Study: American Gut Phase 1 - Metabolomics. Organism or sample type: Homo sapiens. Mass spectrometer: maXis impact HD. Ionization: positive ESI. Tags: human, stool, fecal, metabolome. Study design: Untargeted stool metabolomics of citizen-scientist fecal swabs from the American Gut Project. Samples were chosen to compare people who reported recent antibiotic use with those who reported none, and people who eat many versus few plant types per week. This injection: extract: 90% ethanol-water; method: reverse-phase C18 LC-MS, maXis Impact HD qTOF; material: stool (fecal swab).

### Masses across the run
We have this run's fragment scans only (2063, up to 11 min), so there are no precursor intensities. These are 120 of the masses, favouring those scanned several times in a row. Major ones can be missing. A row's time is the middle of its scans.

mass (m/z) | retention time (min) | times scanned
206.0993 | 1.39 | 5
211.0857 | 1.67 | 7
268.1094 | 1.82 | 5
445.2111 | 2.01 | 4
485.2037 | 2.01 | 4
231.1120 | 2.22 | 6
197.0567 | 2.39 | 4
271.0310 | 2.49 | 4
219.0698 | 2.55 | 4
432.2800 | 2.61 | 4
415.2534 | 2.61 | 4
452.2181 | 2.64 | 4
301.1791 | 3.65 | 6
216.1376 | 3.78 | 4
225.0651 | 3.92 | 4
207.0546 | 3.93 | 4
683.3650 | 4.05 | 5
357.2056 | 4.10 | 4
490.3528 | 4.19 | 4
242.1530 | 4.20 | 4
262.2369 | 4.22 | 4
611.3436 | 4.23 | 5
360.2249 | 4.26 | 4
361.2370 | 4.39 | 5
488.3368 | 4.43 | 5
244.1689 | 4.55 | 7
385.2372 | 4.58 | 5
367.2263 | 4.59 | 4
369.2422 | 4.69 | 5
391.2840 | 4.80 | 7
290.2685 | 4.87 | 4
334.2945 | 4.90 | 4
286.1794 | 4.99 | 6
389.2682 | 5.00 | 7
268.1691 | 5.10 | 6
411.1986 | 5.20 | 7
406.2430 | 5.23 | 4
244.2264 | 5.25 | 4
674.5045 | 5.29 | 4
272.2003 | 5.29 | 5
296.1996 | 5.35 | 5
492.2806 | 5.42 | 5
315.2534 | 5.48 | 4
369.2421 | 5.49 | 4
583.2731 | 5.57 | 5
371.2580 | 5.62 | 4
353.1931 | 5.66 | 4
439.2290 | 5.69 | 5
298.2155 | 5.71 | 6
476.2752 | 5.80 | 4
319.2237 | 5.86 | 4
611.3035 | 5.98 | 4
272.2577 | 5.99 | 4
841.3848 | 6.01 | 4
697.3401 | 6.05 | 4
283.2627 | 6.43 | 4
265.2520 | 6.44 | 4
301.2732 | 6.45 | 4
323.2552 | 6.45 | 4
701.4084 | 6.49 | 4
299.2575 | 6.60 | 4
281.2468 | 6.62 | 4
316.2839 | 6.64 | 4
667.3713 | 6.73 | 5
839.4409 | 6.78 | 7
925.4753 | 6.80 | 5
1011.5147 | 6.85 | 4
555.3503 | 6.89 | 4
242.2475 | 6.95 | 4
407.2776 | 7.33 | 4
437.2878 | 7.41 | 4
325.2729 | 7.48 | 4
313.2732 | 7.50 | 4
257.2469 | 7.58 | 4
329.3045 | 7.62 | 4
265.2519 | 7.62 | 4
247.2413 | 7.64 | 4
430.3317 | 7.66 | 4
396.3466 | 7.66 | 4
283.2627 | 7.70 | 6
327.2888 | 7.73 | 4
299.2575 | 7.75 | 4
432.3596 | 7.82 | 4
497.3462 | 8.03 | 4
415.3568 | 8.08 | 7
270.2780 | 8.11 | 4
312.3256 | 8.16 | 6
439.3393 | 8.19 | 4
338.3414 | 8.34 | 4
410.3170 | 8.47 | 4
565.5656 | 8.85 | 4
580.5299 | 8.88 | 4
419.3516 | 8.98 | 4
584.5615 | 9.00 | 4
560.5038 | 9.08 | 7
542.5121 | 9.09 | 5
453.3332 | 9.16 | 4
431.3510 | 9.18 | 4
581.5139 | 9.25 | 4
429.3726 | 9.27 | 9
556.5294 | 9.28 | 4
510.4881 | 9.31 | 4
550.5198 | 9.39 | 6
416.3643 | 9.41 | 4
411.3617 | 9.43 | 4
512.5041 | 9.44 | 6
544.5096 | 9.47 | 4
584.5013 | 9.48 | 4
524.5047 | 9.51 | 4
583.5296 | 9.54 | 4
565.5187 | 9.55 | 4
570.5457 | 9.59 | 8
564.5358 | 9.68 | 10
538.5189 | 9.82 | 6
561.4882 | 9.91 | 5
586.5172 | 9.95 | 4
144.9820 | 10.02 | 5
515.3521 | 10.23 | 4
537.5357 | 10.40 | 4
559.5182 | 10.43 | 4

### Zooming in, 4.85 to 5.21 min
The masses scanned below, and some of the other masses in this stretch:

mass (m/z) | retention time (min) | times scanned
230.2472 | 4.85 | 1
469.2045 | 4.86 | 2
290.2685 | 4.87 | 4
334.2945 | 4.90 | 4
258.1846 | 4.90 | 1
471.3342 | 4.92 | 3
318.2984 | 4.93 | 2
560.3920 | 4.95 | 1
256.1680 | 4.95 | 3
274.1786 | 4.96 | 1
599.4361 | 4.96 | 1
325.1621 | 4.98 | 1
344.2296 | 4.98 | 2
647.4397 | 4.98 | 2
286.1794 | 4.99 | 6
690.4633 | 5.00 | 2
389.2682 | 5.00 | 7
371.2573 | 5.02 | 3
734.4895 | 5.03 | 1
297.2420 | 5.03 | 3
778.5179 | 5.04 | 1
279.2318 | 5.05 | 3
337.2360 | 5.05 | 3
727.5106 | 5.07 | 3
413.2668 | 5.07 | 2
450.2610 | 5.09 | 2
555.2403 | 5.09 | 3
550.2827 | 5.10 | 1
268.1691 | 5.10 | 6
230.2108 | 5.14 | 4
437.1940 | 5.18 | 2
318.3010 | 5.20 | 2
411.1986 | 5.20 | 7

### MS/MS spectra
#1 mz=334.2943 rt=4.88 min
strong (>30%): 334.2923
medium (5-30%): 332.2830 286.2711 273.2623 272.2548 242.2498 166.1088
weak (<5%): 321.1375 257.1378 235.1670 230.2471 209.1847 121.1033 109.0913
Tentative composition C18H40NO4+. A better scan would help confirm this.

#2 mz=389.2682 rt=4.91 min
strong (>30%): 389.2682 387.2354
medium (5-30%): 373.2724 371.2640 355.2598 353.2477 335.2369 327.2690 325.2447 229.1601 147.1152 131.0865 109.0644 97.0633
Tentative composition C24H37O4+.

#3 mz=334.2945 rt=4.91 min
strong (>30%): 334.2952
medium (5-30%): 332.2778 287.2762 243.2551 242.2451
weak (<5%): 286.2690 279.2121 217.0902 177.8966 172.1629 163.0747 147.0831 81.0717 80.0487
Tentative composition C18H40NO4+. A better scan would help confirm this.

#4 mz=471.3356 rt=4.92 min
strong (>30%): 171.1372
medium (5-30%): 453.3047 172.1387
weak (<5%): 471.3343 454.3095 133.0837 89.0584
Tentative formulas, best first: C24H47N4O3S+, score 0.20.

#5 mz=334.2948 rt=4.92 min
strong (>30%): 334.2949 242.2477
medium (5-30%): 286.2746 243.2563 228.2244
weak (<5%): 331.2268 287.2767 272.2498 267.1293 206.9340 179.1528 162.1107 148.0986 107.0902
Tentative composition C18H40NO4+. Estimated probability 0.82.
Peak assignments:
  242.2477 C15H32NO+ (C3H8O3 lost)
  286.2746 C17H36NO2+ (CH4O2 lost)
  334.2949 C18H40NO4+ precursor
Chance of each structure:
  3-[2,3-dihydroxypropyl(dodecyl)amino]propane-1,2-diol, CCCCCCCCCCCCN(CC(O)CO)CC(O)CO as [M+H]+ (0.08)
  9,18-dihydroxyoctadecanoic acid, O=C(O)CCCCCCCC(O)CCCCCCCCCO as [M+NH4]+ (0.03)
  other (0.89)

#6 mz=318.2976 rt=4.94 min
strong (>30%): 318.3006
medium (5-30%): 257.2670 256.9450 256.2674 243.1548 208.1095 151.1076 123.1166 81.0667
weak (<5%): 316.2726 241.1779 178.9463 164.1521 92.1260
Not annotated.

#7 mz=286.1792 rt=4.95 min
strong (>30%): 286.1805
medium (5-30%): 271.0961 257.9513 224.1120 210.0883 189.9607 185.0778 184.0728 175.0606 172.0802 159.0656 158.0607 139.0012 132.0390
Unassigned.

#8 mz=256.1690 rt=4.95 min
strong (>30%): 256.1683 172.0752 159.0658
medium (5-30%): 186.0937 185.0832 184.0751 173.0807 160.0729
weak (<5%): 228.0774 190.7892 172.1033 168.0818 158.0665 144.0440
Composition C17H22NO+; not identified further. Another ion of the same compound would help confirm this. Estimated probability 0.94.
Peak assignments:
  144.0440 C9H6NO+
  172.0752 C11H10NO+ (C6H12 lost)
  184.0751 C12H10NO+ (C5H12 lost)
  185.0832 C12H11NO+•
  256.1683 C17H22NO+ precursor

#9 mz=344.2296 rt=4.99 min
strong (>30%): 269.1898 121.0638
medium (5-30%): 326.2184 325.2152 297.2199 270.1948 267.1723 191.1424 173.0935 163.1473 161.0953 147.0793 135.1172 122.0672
By mass alone: 163.1473 C12H19+, 135.1172 C10H15+.

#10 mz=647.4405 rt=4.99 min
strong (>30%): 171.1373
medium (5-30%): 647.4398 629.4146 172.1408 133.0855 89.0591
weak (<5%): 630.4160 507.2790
By mass alone: 133.0855 C6H13O3+, 89.0591 C4H9O2+.

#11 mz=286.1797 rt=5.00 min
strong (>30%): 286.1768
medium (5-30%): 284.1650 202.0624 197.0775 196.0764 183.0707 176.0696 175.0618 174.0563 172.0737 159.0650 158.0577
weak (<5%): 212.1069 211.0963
Unknown.

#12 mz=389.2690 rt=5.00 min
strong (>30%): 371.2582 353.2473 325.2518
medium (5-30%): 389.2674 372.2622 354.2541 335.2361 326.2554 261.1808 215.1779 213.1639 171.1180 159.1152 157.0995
Composition C24H37O4+; not identified further. Estimated probability 1.00. Class: Steroids and steroid derivatives.
Peak assignments:
  213.1639 C16H21+
  215.1779 C16H23+
  325.2518 C23H33O+ (CH2O2 + H2O lost)
  335.2361 C24H31O+ (3 H2O lost)
  353.2473 C24H33O2+ (2 H2O lost)
  371.2582 C24H35O3+ (H2O lost)
  389.2674 C24H37O4+ precursor

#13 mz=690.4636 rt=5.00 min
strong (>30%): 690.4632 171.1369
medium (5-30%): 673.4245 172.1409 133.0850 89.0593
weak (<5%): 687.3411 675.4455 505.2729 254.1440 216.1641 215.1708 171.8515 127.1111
Likely CCCCCCCC(=O)OCCOCCOCCOCCOCCOCCOCCOCCOCCOCCOCCOCCO (C32H64O14, [M+NH4]+). Estimated probability 0.73. Class: Fatty Acyls.
Peak assignments:
  89.0593 C4H9O2+
  133.0850 C6H13O3+
  171.1369 C10H19O2+
  690.4632 C32H68NO14+ precursor
Chance of each structure for C32H64O14 [M+NH4]+:
  CCCCCCCC(=O)OCCOCCOCCOCCOCCOCCOCCOCCOCCOCCOCCOCCO (0.73)
  other (0.27)

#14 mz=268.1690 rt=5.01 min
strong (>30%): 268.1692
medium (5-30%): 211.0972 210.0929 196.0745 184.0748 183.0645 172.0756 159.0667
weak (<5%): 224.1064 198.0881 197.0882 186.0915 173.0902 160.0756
Composition C18H22NO+; not identified further. A better scan would help confirm this.

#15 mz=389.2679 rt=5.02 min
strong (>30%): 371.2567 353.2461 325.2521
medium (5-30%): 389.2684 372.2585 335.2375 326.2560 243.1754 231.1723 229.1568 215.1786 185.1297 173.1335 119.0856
Composition C24H37O4+; not identified further. Estimated probability 1.00. Class: Steroids and steroid derivatives.
Peak assignments:
  119.0856 C9H11+
  215.1786 C16H23+
  325.2521 C23H33O+ (CH2O2 + H2O lost)
  335.2375 C24H31O+ (3 H2O lost)
  353.2461 C24H33O2+ (2 H2O lost)
  371.2567 C24H35O3+ (H2O lost)
  389.2684 C24H37O4+ precursor

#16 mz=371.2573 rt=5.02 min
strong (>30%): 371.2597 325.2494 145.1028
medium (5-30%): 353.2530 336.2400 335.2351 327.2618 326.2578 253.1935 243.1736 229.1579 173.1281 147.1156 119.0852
Neutral losses: 2 H2O to 335.2351. By mass alone: 147.1156 C11H15+, 119.0852 C9H11+.

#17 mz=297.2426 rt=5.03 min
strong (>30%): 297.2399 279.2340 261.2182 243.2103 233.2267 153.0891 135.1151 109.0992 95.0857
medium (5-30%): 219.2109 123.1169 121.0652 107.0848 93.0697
Composition C18H33O3+; not identified further.

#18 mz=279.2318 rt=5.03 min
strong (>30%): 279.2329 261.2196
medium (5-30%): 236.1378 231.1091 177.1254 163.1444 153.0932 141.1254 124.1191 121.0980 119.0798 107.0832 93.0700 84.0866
Tentative formulas, best first: C18H31O2+, score 0.59. If C18H31O2+: assigned ions: 261.2196 C18H29O+, 93.0700 C7H9+.

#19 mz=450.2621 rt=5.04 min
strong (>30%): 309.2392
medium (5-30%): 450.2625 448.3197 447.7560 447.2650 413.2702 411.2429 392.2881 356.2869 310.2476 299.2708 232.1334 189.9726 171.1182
LPE 16:2, C21H40NO7P, [M+H]+; lysophosphatidylethanolamine by its class-specific fragments. The chain is known only by its carbons and double bonds.
Peak assignments:
  232.1334 C14H18NO2+
  450.2625 C21H41NO7P+ precursor

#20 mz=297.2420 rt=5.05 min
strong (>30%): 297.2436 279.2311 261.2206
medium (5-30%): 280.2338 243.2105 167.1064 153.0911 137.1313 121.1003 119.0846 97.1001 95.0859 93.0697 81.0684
Composition C18H33O3+; not identified further. Estimated probability 1.00.
Peak assignments:
  93.0697 C7H9+
  95.0859 C7H11+
  97.1001 C7H13+
  119.0846 C9H11+
  121.1003 C9H13+
  137.1313 C10H17+
  153.0911 C9H13O2+
  167.1064 C10H15O2+
  243.2105 C18H27+ (3 H2O lost)
  261.2206 C18H29O+ (2 H2O lost)
  279.2311 C18H31O2+ (H2O lost)
  297.2436 C18H33O3+ precursor

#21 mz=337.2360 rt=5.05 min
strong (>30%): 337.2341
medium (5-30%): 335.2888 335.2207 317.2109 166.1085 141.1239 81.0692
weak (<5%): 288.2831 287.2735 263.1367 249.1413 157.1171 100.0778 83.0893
By mass alone: 81.0692 C6H9+.

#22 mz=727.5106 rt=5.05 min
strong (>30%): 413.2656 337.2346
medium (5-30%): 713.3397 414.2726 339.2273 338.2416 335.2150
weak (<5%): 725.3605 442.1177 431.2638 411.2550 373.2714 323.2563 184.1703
Tentative composition C42H72NaO8+. Estimated probability 0.57.
Peak assignments:
  339.2273 C21H32NaO2+

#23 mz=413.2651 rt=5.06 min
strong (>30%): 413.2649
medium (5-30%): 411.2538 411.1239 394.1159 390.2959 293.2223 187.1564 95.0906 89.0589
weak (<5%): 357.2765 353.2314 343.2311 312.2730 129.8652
Composition C24H38NaO4+; not identified further. A better scan would help confirm this.

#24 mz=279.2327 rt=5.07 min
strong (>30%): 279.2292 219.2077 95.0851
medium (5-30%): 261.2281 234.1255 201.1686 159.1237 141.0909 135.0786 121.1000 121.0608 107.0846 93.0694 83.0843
By mass alone: 141.0909 C8H13O2+, 107.0846 C8H11+, 95.0851 C7H11+, 93.0694 C7H9+.

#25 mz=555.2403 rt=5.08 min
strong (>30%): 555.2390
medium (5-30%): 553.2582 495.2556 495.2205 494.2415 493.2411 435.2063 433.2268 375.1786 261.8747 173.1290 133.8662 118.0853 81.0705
Neutral losses: C2H4O2 to 495.2205. By mass alone: 118.0853 C5H12NO2+.

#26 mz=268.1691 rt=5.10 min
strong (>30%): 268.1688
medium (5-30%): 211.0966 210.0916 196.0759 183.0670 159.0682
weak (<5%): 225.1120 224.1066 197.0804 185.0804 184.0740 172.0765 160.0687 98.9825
Likely formula C18H21NO ([M+H]+, ion C18H22NO+). A better scan would help confirm this. Estimated probability 0.74.
Peak assignments:
  159.0682 C10H9NO+•
  183.0670 C12H9NO+•
  196.0759 C13H10NO+ (C5H12 lost)
  210.0916 C14H12NO+ (C4H10 lost)
  224.1066 C15H14NO+ (C3H8 lost)
  268.1688 C18H22NO+ precursor
Chance of each structure for C18H21NO [M+H]+:
  CCCC(C)=C1CC1c1[nH]c2ccccc2c(=O)c1C (0.07)
  CCCCC=C1CC1c1[nH]c2ccccc2c(=O)c1C (0.06)
  other (0.87)

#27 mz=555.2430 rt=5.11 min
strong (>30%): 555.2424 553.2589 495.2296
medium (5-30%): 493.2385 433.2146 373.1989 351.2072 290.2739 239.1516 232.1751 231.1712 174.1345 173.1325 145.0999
By mass alone: 173.1325 C13H17+.

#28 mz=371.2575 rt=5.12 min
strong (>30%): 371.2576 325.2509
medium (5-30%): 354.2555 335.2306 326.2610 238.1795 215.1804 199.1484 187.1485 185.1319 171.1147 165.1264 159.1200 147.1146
Composition C24H35O3+; not identified further.

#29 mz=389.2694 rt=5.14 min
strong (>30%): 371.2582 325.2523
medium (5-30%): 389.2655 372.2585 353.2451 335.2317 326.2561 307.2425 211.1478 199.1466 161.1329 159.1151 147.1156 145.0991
Tentatively 3,12-Diketocholanic acid, CC(CCC(=O)O)C1CCC2C3CCC4CC(=O)CCC4(C)C3CC(=O)C12C or a related isomer (C24H36O4, [M+H]+). Estimated probability 0.51. Class: Steroids and steroid derivatives.
Peak assignments:
  147.1156 C11H15+
  161.1329 C12H17+
  199.1466 C15H19+
  211.1478 C16H19+
  307.2425 C23H31+
  325.2523 C23H33O+ (CH2O2 + H2O lost)
  353.2451 C24H33O2+ (2 H2O lost)
  371.2582 C24H35O3+ (H2O lost)
  389.2655 C24H37O4+ precursor
Chance of each structure for C24H36O4 [M+H]+:
  3,12-Diketocholanic acid, CC(CCC(=O)O)C1CCC2C3CCC4CC(=O)CCC4(C)C3CC(=O)C12C (0.32)
  7,12-Dioxo-5beta-cholan-24-oic acid, CC(CCC(=O)O)C1CCC2C3C(=O)CC4CCCCC4(C)C3CC(=O)C12C (0.05)
  other (0.63)

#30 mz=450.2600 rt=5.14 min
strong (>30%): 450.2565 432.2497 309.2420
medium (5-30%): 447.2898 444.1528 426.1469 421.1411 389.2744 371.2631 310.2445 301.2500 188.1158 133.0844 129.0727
LPE 16:2, C21H40NO7P, [M+H]+; lysophosphatidylethanolamine by its class-specific fragments. Double-bond position and branching are not determined.
Peak assignments:
  309.2420 C19H33O3+
  432.2497 C21H39NO6P+ (H2O lost)
  450.2565 C21H41NO7P+ precursor

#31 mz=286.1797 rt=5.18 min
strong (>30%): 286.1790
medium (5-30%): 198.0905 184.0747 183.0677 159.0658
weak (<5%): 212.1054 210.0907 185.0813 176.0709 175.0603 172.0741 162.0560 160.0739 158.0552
Tentative formulas, best first: C18H24NO2+, score 0.72. The first would be C18H23NO2 as [M+H]+. If C18H24NO2+: fragment formulas: 212.1054 C14H14NO+, 198.0905 C13H12NO+, 184.0747 C12H10NO+, 176.0709 C10H10NO2+.

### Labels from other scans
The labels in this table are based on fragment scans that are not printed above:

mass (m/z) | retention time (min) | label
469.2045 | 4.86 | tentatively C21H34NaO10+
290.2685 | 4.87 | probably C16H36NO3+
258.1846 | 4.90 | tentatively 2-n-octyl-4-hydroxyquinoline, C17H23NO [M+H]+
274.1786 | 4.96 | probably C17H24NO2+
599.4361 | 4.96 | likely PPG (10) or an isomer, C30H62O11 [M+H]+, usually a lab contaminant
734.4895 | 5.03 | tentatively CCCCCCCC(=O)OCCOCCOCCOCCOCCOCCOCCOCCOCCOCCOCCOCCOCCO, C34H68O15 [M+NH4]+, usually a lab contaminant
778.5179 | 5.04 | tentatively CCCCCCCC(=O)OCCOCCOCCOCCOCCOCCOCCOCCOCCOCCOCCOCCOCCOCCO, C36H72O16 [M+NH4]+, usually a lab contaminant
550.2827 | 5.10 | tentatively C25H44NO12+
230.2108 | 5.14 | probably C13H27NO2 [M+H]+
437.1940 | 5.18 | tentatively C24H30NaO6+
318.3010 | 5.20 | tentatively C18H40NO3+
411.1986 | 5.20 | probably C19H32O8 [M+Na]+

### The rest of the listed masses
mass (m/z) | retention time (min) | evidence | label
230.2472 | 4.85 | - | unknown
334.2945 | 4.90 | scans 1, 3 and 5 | tentatively C18H40NO4+
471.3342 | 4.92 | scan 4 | unknown
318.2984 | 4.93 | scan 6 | unknown
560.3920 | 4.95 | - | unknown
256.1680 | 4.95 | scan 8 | probably C17H22NO+
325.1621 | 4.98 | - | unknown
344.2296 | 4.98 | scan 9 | unknown
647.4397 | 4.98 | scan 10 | unknown
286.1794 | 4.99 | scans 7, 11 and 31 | unknown
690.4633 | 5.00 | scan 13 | likely CCCCCCCC(=O)OCCOCCOCCOCCOCCOCCOCCOCCOCCOCCOCCOCCO, C32H64O14 [M+NH4]+, usually a lab contaminant
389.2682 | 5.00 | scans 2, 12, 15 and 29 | tentatively 3,12-Diketocholanic acid or an isomer, C24H36O4 [M+H]+
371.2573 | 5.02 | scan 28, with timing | probably [M+H-H2O]+ of the molecule that gives 389.2682 (tentatively 3,12-Diketocholanic acid or an isomer)
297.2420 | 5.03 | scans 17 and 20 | probably C18H33O3+
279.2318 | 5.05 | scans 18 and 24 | unknown
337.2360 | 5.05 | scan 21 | unknown
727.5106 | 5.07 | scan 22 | tentatively C42H72NaO8+
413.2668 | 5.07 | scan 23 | probably C24H38NaO4+
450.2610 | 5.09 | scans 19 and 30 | LPE 16:2, C21H40NO7P [M+H]+
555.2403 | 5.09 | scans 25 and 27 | unknown
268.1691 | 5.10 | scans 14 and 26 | probably C18H21NO [M+H]+

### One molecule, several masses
- At 5.00 min, 2 masses probably come from one molecule, tentatively 3,12-Diketocholanic acid or an isomer (C24H36O4): 389.2682 [M+H]+ and 371.2573 [M+H-H2O]+.